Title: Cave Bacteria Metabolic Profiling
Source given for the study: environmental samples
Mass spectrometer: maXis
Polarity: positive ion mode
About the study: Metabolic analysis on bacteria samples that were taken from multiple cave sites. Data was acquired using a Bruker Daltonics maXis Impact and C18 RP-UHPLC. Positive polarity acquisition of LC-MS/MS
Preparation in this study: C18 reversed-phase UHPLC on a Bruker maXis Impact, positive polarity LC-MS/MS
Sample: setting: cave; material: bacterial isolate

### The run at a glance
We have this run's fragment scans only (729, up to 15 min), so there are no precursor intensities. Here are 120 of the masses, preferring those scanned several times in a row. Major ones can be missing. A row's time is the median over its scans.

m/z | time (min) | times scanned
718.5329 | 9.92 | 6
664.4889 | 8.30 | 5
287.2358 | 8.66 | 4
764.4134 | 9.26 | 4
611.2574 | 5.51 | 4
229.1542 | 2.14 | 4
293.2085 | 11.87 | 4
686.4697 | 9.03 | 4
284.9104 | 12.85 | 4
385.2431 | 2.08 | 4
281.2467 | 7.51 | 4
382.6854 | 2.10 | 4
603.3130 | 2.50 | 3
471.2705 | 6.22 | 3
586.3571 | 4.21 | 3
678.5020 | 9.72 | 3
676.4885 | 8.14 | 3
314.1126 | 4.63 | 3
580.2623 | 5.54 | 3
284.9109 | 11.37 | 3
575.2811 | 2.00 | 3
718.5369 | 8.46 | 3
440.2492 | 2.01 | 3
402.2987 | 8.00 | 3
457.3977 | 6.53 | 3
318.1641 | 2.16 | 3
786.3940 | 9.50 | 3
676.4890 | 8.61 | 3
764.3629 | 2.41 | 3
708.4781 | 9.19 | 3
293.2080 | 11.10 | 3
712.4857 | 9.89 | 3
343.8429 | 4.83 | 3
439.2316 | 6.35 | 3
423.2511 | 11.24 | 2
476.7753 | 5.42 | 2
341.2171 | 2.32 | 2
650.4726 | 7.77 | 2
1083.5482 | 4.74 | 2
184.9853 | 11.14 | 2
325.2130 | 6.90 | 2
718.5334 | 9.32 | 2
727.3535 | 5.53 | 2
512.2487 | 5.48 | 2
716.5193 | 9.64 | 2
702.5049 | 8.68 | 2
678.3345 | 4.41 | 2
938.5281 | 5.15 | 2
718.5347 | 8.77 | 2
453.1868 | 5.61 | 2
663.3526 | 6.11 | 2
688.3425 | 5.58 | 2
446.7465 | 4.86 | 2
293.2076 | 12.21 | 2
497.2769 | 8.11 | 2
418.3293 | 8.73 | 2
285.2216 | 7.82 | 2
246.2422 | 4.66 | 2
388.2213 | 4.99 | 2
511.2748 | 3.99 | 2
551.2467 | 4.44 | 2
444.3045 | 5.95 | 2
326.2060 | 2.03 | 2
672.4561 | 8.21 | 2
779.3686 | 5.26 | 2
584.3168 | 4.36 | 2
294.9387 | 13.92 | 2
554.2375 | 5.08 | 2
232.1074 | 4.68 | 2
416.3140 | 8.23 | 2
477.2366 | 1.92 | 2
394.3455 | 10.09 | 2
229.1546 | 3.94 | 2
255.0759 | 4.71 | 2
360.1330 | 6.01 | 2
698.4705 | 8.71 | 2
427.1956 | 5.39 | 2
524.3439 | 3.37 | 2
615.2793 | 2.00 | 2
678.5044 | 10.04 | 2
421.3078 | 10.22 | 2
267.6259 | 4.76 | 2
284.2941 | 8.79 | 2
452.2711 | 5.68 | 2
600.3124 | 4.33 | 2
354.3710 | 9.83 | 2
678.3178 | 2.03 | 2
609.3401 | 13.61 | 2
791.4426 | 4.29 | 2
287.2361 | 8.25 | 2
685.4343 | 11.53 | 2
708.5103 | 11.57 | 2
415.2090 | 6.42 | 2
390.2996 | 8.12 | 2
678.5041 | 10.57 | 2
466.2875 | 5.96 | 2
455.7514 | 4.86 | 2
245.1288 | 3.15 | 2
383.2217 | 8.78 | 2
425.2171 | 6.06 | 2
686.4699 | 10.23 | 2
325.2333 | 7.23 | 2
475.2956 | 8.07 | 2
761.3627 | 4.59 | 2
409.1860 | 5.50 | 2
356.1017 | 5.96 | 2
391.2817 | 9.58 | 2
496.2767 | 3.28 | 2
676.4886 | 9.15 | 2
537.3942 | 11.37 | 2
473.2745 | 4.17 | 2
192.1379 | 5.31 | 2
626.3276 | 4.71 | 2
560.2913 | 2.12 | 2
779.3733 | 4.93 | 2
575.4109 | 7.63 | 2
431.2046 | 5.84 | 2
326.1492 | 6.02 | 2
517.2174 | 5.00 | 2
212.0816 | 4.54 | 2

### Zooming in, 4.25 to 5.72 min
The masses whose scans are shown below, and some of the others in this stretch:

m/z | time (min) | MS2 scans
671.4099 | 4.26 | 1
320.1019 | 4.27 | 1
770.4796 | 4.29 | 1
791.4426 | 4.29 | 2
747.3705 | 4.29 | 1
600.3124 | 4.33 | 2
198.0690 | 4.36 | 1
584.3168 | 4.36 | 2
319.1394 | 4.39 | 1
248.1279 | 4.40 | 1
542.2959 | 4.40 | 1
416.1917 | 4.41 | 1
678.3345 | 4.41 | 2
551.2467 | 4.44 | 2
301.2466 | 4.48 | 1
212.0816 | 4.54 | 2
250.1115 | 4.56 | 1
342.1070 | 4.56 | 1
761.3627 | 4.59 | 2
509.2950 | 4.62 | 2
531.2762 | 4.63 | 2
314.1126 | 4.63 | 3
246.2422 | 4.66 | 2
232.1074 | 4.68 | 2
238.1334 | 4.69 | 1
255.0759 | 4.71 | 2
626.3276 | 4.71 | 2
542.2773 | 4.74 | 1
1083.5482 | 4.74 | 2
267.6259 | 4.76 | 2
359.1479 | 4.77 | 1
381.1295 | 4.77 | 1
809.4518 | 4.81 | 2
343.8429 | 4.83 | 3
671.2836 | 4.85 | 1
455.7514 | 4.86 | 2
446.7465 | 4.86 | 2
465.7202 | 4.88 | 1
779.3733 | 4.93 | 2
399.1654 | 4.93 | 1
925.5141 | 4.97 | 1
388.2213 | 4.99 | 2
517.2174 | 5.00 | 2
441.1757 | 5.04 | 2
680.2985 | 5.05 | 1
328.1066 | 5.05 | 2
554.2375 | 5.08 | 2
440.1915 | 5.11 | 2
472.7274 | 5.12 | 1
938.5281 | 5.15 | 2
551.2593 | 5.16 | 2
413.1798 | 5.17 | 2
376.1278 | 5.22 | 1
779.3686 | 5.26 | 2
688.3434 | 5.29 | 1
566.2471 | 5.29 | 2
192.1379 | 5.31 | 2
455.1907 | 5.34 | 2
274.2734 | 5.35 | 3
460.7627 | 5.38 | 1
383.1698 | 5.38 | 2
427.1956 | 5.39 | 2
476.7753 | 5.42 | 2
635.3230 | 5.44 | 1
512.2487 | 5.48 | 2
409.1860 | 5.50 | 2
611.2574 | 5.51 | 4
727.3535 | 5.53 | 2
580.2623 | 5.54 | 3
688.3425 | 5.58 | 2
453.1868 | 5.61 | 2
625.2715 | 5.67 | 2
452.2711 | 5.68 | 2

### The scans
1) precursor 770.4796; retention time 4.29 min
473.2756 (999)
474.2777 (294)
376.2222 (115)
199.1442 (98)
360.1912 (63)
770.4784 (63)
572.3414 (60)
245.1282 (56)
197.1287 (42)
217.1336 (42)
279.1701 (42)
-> Ion C40H64N7O8+, likely [M+H]+ of C40H63N7O8; structure open. Confidence 0.96. Likely class: Polypeptides.
Ranked candidates for C40H63N7O8 [M+H]+:
  CC(C)CC(NC(=O)C(Cc1ccccc1)NC(=O)C1CCCN1C(=O)C1CCCN1C(=O)C(NC(=O)C(NC(=O)C(N)C(C)C)C(C)C)C(C)C)C(=O)O (in silico) 0.15
  something else 0.85
Peak assignments:
  m/z 197.1287 C10H17N2O2+
  m/z 199.1442 C10H19N2O2+
  m/z 217.1336 C13H17N2O+
  m/z 245.1282 C14H17N2O2+
  m/z 279.1701 C15H23N2O3+
  m/z 770.4784 precursor

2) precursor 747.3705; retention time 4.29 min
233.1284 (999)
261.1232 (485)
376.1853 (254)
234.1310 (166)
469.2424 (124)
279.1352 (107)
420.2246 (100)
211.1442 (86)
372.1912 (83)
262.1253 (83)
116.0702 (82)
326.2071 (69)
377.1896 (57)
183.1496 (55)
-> Ion C39H51N6O9+, likely [M+H]+ of C39H50N6O9; structure open. Confidence 0.94.
Peak assignments:
  m/z 116.0702 C5H10NO2+
  m/z 183.1496 C10H19N2O+
  m/z 211.1442 C11H19N2O2+
  m/z 233.1284 C13H17N2O2+
  m/z 261.1232 C14H17N2O3+

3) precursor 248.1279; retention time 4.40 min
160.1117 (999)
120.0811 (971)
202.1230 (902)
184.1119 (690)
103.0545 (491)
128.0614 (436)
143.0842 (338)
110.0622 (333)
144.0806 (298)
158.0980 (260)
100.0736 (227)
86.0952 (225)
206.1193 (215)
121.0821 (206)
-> Ion C14H18NO3+, likely [M+H]+ of C14H17NO3; structure open. Confidence 0.88. Likely class: Carboxylic acids and derivatives.
Ranked candidates for C14H17NO3 [M+H]+:
  2-(4-oxopent-2-en-2-ylamino)-3-phenylpropanoic acid, CC(=O)C=C(C)NC(Cc1ccccc1)C(=O)O 0.10
  something else 0.90
Peak assignments:
  m/z 86.0952 C5H12N+
  m/z 103.0545 C8H7+
  m/z 120.0811 C8H10N+
  m/z 143.0842 C11H11+
  m/z 144.0806 C10H10N+
  m/z 158.0980 C11H12N+ loss of C3H6O3
  m/z 160.1117 C11H14N+ loss of C3H4O3
  m/z 184.1119 C13H14N+ loss of CH2O2 + H2O
  m/z 202.1230 C13H16NO+ loss of CH2O2
  m/z 206.1193 C12H16NO2+ loss of C2H2O

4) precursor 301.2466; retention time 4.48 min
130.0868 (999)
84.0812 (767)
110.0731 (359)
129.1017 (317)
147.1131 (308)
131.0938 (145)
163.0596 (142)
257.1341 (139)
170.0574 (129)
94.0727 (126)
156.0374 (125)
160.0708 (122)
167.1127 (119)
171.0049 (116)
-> Likely Lys-C10:0, CCCCCCCCCC(=O)NC(CCCCN)C(=O)O or a close isomer (C16H32N2O3, [M+H]+). Confidence 0.75.
Ranked candidates for C16H32N2O3 [M+H]+:
  Lys-C10:0, CCCCCCCCCC(=O)NC(CCCCN)C(=O)O 0.43
  C10:0 N-Acyl Lysine, CCCCCCCCCC(=O)NCCCCC(N)C(=O)O 0.05
  something else 0.52
Peak assignments:
  m/z 84.0812 C5H10N+
  m/z 129.1017 C6H13N2O+
  m/z 130.0868 C6H12NO2+
  m/z 147.1131 C6H15N2O2+

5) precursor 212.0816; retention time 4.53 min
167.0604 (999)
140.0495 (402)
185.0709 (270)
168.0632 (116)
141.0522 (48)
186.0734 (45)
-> Ion C12H10N3O+, likely [M+H]+ of C12H9N3O; structure open. Confidence 0.98.
Ranked candidates for C12H9N3O [M+H]+:
  9H-Pyrido[3,4-b]indole-1-carboxamide, NC(=O)c1nccc2c1[nH]c1ccccc12 0.32
  9H-pyrido[3,4-b]indole-3-carboxamide, NC(=O)c1cc2c(cn1)[nH]c1ccccc12 0.11
  1H-indeno[1,2-b]pyrazine-2-carboxamide, NC(=O)c1cnc2c3ccccc3cc-2[nH]1 0.05
  something else 0.52
Peak assignments:
  m/z 140.0495 C10H6N+ loss of C2H4N2O
  m/z 167.0604 C11H7N2+ loss of CH3NO
  m/z 185.0709 C11H9N2O+ loss of HCN

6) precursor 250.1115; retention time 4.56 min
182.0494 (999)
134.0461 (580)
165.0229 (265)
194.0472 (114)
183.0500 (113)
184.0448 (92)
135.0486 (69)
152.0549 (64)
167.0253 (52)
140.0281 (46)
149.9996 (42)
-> Ion C11H16N5S+, likely [M+H]+ of C11H15N5S; structure open. Confidence 0.96. Likely class: Imidazopyrimidines.
Ranked candidates for C11H15N5S [M+H]+:
  N-(3-methylbut-2-enyl)-2-methylsulfanyl-7H-purin-6-amine, CSc1nc(NCC=C(C)C)c2[nH]cnc2n1 0.34
  something else 0.66
Peak assignments:
  m/z 134.0461 C5H4N5+
  m/z 140.0281 C5H6N3S+
  m/z 152.0549 C8H10NS+ loss of C3H6N4
  m/z 165.0229 C6H5N4S+ loss of C5H11N
  m/z 182.0494 C6H8N5S+ loss of C5H8

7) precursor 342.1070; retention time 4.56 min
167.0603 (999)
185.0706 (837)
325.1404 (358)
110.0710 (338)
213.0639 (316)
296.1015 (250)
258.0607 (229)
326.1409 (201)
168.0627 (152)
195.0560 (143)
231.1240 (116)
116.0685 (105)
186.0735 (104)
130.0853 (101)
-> Ion C17H16N3O5+, likely [M+H]+ of C17H15N3O5; structure open. Confidence 0.91. Likely class: Carboxylic acids and derivatives.
Ranked candidates for C17H15N3O5 [M+H]+:
  O=C(O)CCC(NC(=O)c1cc2c(cn1)[nH]c1ccccc12)C(=O)O (in silico) 0.09
  O=C(O)CCC(NC(=O)c1nccc2c1[nH]c1ccccc12)C(=O)O (in silico) 0.04
  something else 0.87
Peak assignments:
  m/z 110.0710 C5H8N3+
  m/z 167.0603 C11H7N2+
  m/z 185.0706 C11H9N2O+
  m/z 195.0560 C12H7N2O+
  m/z 296.1015 C16H14N3O3+ loss of CH2O2

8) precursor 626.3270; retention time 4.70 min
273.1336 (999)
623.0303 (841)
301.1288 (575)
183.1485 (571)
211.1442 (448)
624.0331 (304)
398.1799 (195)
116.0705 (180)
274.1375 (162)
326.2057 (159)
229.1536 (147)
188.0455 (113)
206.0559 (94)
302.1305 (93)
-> Ion C31H44N7O7+, likely [M+H]+ of C31H43N7O7; structure open. Confidence 0.94.
Peak assignments:
  m/z 116.0705 C5H10NO2+
  m/z 183.1485 C10H19N2O+
  m/z 188.0455 C9H6N3O2+
  m/z 206.0559 C9H8N3O3+
  m/z 211.1442 C11H19N2O2+
  m/z 229.1536 C11H21N2O3+

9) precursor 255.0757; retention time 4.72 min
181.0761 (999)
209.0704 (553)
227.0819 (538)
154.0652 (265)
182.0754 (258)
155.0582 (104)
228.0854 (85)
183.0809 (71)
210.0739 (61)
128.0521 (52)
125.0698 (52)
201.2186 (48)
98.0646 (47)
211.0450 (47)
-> Ion C14H11N2O3+, likely [M+H]+ of C14H10N2O3; structure open. Confidence 0.94.
Ranked candidates for C14H10N2O3 [M+H]+:
  9H-Pyrido(3,4-b)indole-3-carboxylic acid, 1-acetyl-, CC(=O)c1nc(C(=O)O)cc2c1[nH]c1ccccc12 0.15
  O=C(O)c1cc2c([nH]c3ccccc32)c(C=CO)n1 (in silico) 0.10
  something else 0.75
Peak assignments:
  m/z 154.0652 C11H8N+
  m/z 181.0761 C12H9N2+ loss of C2H2O3
  m/z 209.0704 C13H9N2O+ loss of CH2O2
  m/z 227.0819 C13H11N2O2+ loss of CO

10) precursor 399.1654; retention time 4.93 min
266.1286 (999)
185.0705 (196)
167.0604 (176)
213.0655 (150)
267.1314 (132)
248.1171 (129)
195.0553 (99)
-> Ion C20H23N4O5+, likely [M+H]+ of C20H22N4O5; structure open. Confidence 0.99.
Ranked candidates for C20H22N4O5 [M+H]+:
  CC(C)C(NC(=O)c1cc2c(cn1)[nH]c1ccccc12)C(=O)NC(CO)C(=O)O (in silico) 0.20
  something else 0.80
Peak assignments:
  m/z 167.0604 C11H7N2+
  m/z 185.0705 C11H9N2O+
  m/z 195.0553 C12H7N2O+
  m/z 213.0655 C12H9N2O2+
  m/z 248.1171 C16H14N3+
  m/z 266.1286 C16H16N3O+

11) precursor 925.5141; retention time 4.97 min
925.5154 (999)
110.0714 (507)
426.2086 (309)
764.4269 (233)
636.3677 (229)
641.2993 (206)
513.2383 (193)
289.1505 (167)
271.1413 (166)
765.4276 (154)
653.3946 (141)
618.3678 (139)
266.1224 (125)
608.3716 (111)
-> Unknown.

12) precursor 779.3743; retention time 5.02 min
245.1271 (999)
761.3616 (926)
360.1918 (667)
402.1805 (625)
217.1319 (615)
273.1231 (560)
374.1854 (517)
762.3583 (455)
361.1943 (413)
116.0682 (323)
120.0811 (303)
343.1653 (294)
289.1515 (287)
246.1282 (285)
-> Ion formula probably C43H51N6O8+. Confidence 0.51.
Peak assignments:
  m/z 120.0811 C8H10N+
  m/z 273.1231 C15H17N2O3+
  m/z 761.3616 C43H49N6O7+ loss of H2O
  m/z 762.3583 C43H48N5O8+ loss of NH3

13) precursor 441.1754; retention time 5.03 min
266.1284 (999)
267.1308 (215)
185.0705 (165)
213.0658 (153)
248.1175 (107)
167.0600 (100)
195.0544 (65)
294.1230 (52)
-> Ion C22H25N4O6+, likely [M+H]+ of C22H24N4O6; structure open. Confidence 0.98.
Ranked candidates for C22H24N4O6 [M+H]+:
  CC(C)C(NC(=O)c1cc2c(cn1)[nH]c1ccccc12)C(=O)NC(CCC(=O)O)C(=O)O (in silico) 0.22
  something else 0.78
Peak assignments:
  m/z 167.0600 C11H7N2+
  m/z 185.0705 C11H9N2O+
  m/z 195.0544 C12H7N2O+
  m/z 213.0658 C12H9N2O2+
  m/z 248.1175 C16H14N3+
  m/z 266.1284 C16H16N3O+
  m/z 294.1230 C17H16N3O2+

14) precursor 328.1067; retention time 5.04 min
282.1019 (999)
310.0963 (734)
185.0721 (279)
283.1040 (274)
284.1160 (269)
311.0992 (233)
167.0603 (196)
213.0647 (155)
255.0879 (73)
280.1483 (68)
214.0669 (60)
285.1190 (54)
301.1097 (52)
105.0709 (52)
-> Ion C20H14N3O2+, likely [M+H]+ of C20H13N3O2; structure open. Confidence 0.83.
Ranked candidates for C20H13N3O2 [M+H]+:
  1-(1H-indol-3-yl)-9H-pyrido[3,4-b]indole-3-carboxylic acid, O=C(O)c1cc2c([nH]c3ccccc32)c(-c2c[nH]c3ccccc23)n1 0.45
  Bisindolylmaleimide, O=C1N=C(O)C(c2c[nH]c3ccccc23)=C1c1c[nH]c2ccccc12 0.03
  something else 0.52
Peak assignments:
  m/z 167.0603 C11H7N2+
  m/z 185.0721 C11H9N2O+
  m/z 213.0647 C12H9N2O2+
  m/z 282.1019 C19H12N3+ loss of CH2O2
  m/z 284.1160 C19H14N3+ loss of CO2
  m/z 310.0963 C20H12N3O+ loss of H2O

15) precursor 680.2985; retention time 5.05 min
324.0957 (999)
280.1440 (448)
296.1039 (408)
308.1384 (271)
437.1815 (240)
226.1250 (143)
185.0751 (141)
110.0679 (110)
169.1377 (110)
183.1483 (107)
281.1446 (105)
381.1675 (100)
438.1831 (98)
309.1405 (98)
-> Unknown.

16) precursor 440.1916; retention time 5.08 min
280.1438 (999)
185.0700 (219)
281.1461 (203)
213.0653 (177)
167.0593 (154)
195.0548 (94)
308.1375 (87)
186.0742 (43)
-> Ion C22H26N5O5+, likely [M+H]+ of C22H25N5O5; structure open. Confidence 0.79.
Ranked candidates for C22H25N5O5 [M+H]+:
  CC(C)CC(NC(=O)c1cc2c(cn1)[nH]c1ccccc12)C(=O)NC(CC(N)=O)C(=O)O (in silico) 0.18
  something else 0.82
Peak assignments:
  m/z 167.0593 C11H7N2+
  m/z 185.0700 C11H9N2O+
  m/z 195.0548 C12H7N2O+
  m/z 213.0653 C12H9N2O2+

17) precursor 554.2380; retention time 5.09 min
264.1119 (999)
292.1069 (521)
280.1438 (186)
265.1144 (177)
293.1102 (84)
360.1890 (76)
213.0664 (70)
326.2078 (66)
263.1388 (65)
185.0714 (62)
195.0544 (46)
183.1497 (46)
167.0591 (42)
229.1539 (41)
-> Ion formula probably C31H32N5O5+. Confidence 0.53.
Peak assignments:
  m/z 167.0591 C11H7N2+
  m/z 183.1497 C10H19N2O+
  m/z 185.0714 C11H9N2O+
  m/z 195.0544 C12H7N2O+
  m/z 213.0664 C12H9N2O2+
  m/z 229.1539 C11H21N2O3+
  m/z 263.1388 C14H19N2O3+
  m/z 360.1890 C19H26N3O4+

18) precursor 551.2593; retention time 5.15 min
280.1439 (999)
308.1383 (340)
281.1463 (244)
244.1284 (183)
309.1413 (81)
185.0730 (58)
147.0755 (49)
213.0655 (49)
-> Ion C28H35N6O6+, likely [M+H]+ of C28H34N6O6; structure open. Confidence 0.95.
Peak assignments:
  m/z 147.0755 C5H11N2O3+
  m/z 185.0730 C11H9N2O+
  m/z 213.0655 C12H9N2O2+
  m/z 244.1284 C10H18N3O4+

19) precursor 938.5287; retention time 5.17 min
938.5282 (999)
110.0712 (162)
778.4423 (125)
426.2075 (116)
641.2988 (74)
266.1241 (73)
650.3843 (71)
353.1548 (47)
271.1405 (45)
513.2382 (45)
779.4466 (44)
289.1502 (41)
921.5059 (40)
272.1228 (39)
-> Ion C42H72N11O13+, likely [M+H]+ of C42H71N11O13; structure open. Confidence 0.83. Likely class: Polypeptides.
Ranked candidates for C42H71N11O13 [M+H]+:
  CCCCCCCCCCCCCC(=O)NC(CO)C(=O)NCC(=O)NC(C)C(=O)NC(CO)C(=O)NC(Cc1cnc[nH]1)C(=O)NC(CCC(N)=O)C(=O)NC(CCC(N)=O)C(=O)OC (in silico) 0.10
  something else 0.90
Peak assignments:
  m/z 110.0712 C5H8N3+
  m/z 921.5059 C42H69N10O13+ loss of NH3
  m/z 938.5282 precursor

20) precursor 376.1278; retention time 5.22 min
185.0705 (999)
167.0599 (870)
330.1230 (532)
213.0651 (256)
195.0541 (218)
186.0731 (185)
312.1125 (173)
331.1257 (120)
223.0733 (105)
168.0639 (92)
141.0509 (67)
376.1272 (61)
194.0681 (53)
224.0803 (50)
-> Ion C21H18N3O4+, likely [M+H]+ of C21H17N3O4; structure open. Confidence 0.97.
Ranked candidates for C21H17N3O4 [M+H]+:
  O=C(NC(Cc1ccc(O)cc1)C(=O)O)c1cc2c(cn1)[nH]c1ccccc12 0.17
  O=C(NC(Cc1ccc(O)cc1)C(=O)O)c1nccc2c1[nH]c1ccccc12 (in silico) 0.16
  something else 0.67
Peak assignments:
  m/z 167.0599 C11H7N2+
  m/z 185.0705 C11H9N2O+
  m/z 195.0541 C12H7N2O+
  m/z 213.0651 C12H9N2O2+
  m/z 224.0803 C13H10N3O+
  m/z 312.1125 C20H14N3O+ loss of CH2O2 + H2O
  m/z 330.1230 C20H16N3O2+ loss of CH2O2
  m/z 376.1272 precursor

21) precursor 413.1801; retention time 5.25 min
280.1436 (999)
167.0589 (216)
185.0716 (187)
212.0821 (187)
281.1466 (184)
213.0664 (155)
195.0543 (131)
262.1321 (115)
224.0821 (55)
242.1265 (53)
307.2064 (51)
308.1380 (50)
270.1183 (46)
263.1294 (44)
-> Ion C21H25N4O5+, likely [M+H]+ of C21H24N4O5; structure open. Confidence 0.77.
Peak assignments:
  m/z 167.0589 C11H7N2+
  m/z 185.0716 C11H9N2O+
  m/z 195.0543 C12H7N2O+
  m/z 212.0821 C12H10N3O+
  m/z 213.0664 C12H9N2O2+
  m/z 224.0821 C13H10N3O+
  m/z 262.1321 C17H16N3+
  m/z 280.1436 C17H18N3O+
  m/z 308.1380 C18H18N3O2+

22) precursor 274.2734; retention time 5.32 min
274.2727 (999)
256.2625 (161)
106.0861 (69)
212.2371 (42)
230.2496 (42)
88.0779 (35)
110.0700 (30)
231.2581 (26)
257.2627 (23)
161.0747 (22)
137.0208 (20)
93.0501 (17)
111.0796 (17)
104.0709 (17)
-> Ion formula probably C16H36NO2+. Confidence 0.90.
Ranked candidates:
  Lauryldiethanolamine, CCCCCCCCCCCCN(CCO)CCO as [M+H]+ 0.16
  Palmitic acid, CCCCCCCCCCCCCCCC(=O)O as [M+NH4]+ 0.08
  something else 0.76
Peak assignments:
  m/z 104.0709 C4H10NO2+
  m/z 106.0861 C4H12NO2+
  m/z 111.0796 C7H11O+
  m/z 212.2371 C14H30N+ loss of C2H6O2
  m/z 230.2496 C14H32NO+ loss of C2H4O
  m/z 256.2625 C16H34NO+ loss of H2O
  m/z 274.2727 precursor

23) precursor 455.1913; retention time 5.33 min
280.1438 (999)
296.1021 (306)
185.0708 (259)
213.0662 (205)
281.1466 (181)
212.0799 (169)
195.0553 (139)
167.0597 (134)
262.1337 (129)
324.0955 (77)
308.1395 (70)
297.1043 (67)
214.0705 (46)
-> Ion formula probably C23H27N4O6+. Confidence 0.53.
Peak assignments:
  m/z 167.0597 C11H7N2+
  m/z 185.0708 C11H9N2O+
  m/z 195.0553 C12H7N2O+
  m/z 213.0662 C12H9N2O2+
  m/z 262.1337 C17H16N3+
  m/z 280.1438 C17H18N3O+
  m/z 296.1021 C16H14N3O3+
  m/z 308.1395 C18H18N3O2+
  m/z 324.0955 C17H14N3O4+

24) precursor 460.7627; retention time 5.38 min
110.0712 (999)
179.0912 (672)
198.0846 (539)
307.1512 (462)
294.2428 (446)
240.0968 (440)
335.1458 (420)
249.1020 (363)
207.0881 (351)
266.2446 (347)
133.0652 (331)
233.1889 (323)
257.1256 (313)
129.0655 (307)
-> Unassigned.

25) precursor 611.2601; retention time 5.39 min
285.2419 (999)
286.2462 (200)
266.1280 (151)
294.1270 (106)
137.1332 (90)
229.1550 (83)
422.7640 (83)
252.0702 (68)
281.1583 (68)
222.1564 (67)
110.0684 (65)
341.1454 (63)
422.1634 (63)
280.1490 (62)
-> Low-mass fragments fit 137.1332 C10H17+.

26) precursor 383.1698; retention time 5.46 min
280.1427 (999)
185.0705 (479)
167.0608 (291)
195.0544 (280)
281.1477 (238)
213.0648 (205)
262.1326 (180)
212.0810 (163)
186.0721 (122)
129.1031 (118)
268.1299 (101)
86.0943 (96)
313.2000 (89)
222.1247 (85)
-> Ion formula probably C20H23N4O4+. Confidence 0.67.
Peak assignments:
  m/z 129.1031 C6H13N2O+
  m/z 167.0608 C11H7N2+
  m/z 185.0705 C11H9N2O+
  m/z 195.0544 C12H7N2O+
  m/z 212.0810 C12H10N3O+
  m/z 213.0648 C12H9N2O2+
  m/z 222.1247 C11H16N3O2+
  m/z 262.1326 C17H16N3+
  m/z 268.1299 C12H18N3O4+
  m/z 280.1427 C17H18N3O+

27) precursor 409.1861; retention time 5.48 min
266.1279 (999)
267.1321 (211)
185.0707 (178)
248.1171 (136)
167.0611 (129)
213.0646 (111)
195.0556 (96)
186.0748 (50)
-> Tentatively CC(C)C(NC(=O)c1cc2c(cn1)[nH]c1ccccc12)C(=O)N1CCCC1C(=O)O or a related isomer (C22H24N4O4, [M+H]+). Confidence 0.63.
Peak assignments:
  m/z 167.0611 C11H7N2+
  m/z 185.0707 C11H9N2O+
  m/z 195.0556 C12H7N2O+
  m/z 213.0646 C12H9N2O2+
  m/z 248.1171 C16H14N3+
  m/z 266.1279 C16H16N3O+

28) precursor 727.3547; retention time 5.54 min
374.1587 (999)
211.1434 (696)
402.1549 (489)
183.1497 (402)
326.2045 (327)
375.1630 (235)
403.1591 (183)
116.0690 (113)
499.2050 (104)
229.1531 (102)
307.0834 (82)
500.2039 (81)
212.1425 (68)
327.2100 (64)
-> Low-mass fragments fit 116.0690 C5H10NO2+.

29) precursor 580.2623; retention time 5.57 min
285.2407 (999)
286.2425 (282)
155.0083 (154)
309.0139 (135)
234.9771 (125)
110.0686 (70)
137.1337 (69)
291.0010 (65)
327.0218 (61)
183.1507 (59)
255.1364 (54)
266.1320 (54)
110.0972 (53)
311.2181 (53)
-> Ion formula probably C22H48NO12P2+. Confidence 0.89. Likely class: Glycerophospholipids. A better scan would help confirm this.
Peak assignments:
  m/z 110.0972 C7H12N+
  m/z 137.1337 C10H17+
  m/z 285.2407 C17H33O3+
  m/z 327.0218 C6H17O11P2+

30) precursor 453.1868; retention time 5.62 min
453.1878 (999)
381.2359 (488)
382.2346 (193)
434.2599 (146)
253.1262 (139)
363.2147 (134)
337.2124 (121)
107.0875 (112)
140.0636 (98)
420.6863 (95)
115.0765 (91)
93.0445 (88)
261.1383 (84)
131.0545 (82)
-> Ion formula probably C24H30NaO7+. Another ion of the same compound would help confirm this.

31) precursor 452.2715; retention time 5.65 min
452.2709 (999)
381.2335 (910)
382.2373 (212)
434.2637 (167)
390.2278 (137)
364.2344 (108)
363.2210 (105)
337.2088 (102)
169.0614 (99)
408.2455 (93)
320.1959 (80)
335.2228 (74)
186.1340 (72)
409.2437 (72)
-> Ion C21H39N3NaO6+, likely [M+Na]+ of C21H39N3O6; structure open. A better scan would help confirm this. Confidence 0.86.
Peak assignments:
  m/z 381.2335 C18H34N2NaO5+ loss of C3H5NO
  m/z 390.2278 C20H33NNaO5+ loss of CH6N2O
  m/z 434.2637 C21H37N3NaO5+ loss of H2O
  m/z 452.2709 precursor

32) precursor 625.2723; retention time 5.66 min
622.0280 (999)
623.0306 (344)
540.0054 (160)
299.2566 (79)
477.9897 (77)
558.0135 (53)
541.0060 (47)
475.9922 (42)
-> Ion formula probably C24H51O14P2+. A better scan would help confirm this. Some main peaks are unassigned, so the spectrum may be mixed.

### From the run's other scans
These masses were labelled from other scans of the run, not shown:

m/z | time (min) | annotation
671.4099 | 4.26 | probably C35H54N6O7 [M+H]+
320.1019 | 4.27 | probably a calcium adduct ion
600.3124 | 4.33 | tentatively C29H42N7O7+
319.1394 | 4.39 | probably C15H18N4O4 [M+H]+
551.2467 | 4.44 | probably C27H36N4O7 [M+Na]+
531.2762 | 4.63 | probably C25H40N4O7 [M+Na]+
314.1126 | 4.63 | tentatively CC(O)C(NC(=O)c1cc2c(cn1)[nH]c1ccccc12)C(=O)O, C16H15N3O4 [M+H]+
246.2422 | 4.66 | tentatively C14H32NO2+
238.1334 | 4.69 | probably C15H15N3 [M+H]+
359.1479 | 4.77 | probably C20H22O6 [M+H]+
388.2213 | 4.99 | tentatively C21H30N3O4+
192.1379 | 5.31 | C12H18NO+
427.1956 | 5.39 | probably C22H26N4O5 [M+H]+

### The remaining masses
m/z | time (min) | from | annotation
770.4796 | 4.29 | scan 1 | probably C40H63N7O8 [M+H]+
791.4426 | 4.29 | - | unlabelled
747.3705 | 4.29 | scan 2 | probably C39H50N6O9 [M+H]+
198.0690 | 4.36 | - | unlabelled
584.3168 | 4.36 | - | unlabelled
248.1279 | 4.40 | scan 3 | probably C14H17NO3 [M+H]+
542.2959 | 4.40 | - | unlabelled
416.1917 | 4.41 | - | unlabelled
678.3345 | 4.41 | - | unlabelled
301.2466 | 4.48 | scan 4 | likely Lys-C10:0 or an isomer, C16H32N2O3 [M+H]+
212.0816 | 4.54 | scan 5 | probably C12H9N3O [M+H]+
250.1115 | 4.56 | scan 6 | probably C11H15N5S [M+H]+
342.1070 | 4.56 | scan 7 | probably C17H15N3O5 [M+H]+
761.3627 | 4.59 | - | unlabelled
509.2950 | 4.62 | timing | probably [M+H]+ of the molecule that gives 531.2762 (C25H40N4O7)
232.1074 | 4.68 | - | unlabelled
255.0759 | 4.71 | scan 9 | probably C14H10N2O3 [M+H]+
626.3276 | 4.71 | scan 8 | probably C31H43N7O7 [M+H]+
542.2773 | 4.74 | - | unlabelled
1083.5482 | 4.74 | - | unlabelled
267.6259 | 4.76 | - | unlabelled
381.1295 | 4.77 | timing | probably [M+Na]+ of the molecule that gives 359.1479 (C20H22O6)
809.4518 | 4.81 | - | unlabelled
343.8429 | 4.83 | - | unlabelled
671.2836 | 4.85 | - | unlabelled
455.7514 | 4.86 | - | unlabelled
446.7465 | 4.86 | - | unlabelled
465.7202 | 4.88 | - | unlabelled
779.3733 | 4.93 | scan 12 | tentatively C43H51N6O8+
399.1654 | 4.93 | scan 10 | probably C20H22N4O5 [M+H]+
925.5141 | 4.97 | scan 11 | unlabelled
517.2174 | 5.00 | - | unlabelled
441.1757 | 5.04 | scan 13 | probably C22H24N4O6 [M+H]+
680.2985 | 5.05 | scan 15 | unlabelled
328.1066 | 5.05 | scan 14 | probably C20H13N3O2 [M+H]+
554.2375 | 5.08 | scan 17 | tentatively C31H32N5O5+
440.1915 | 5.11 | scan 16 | probably C22H25N5O5 [M+H]+
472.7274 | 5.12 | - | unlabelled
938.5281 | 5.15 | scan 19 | probably C42H71N11O13 [M+H]+
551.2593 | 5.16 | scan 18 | probably C28H34N6O6 [M+H]+
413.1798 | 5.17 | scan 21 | probably C21H24N4O5 [M+H]+
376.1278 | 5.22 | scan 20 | probably C21H17N3O4 [M+H]+
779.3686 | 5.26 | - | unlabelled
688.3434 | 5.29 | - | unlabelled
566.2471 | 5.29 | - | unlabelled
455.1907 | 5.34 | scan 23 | tentatively C23H27N4O6+
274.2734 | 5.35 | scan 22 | tentatively C16H36NO2+
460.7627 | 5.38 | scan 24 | unlabelled
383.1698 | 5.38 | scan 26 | tentatively C20H23N4O4+
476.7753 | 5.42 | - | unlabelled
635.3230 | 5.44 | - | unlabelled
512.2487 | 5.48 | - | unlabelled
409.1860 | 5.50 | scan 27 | tentatively CC(C)C(NC(=O)c1cc2c(cn1)[nH]c1ccccc12)C(=O)N1CCCC1C(=O)O or an isomer, C22H24N4O4 [M+H]+
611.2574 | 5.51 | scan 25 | unlabelled
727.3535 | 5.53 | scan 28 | unlabelled
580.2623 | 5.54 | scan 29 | tentatively C22H48NO12P2+
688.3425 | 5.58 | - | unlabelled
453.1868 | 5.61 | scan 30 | tentatively C24H30NaO7+
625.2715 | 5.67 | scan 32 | tentatively C24H51O14P2+ (the spectrum may be mixed)
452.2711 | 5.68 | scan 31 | probably C21H39N3O6 [M+Na]+

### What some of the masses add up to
- At 4.63 min, 2 masses probably come from one molecule, C25H40N4O7: 531.2762 [M+Na]+ and 509.2950 [M+H]+.
- At 4.77 min, 2 masses probably come from one molecule, C20H22O6: 359.1479 [M+H]+ and 381.1295 [M+Na]+.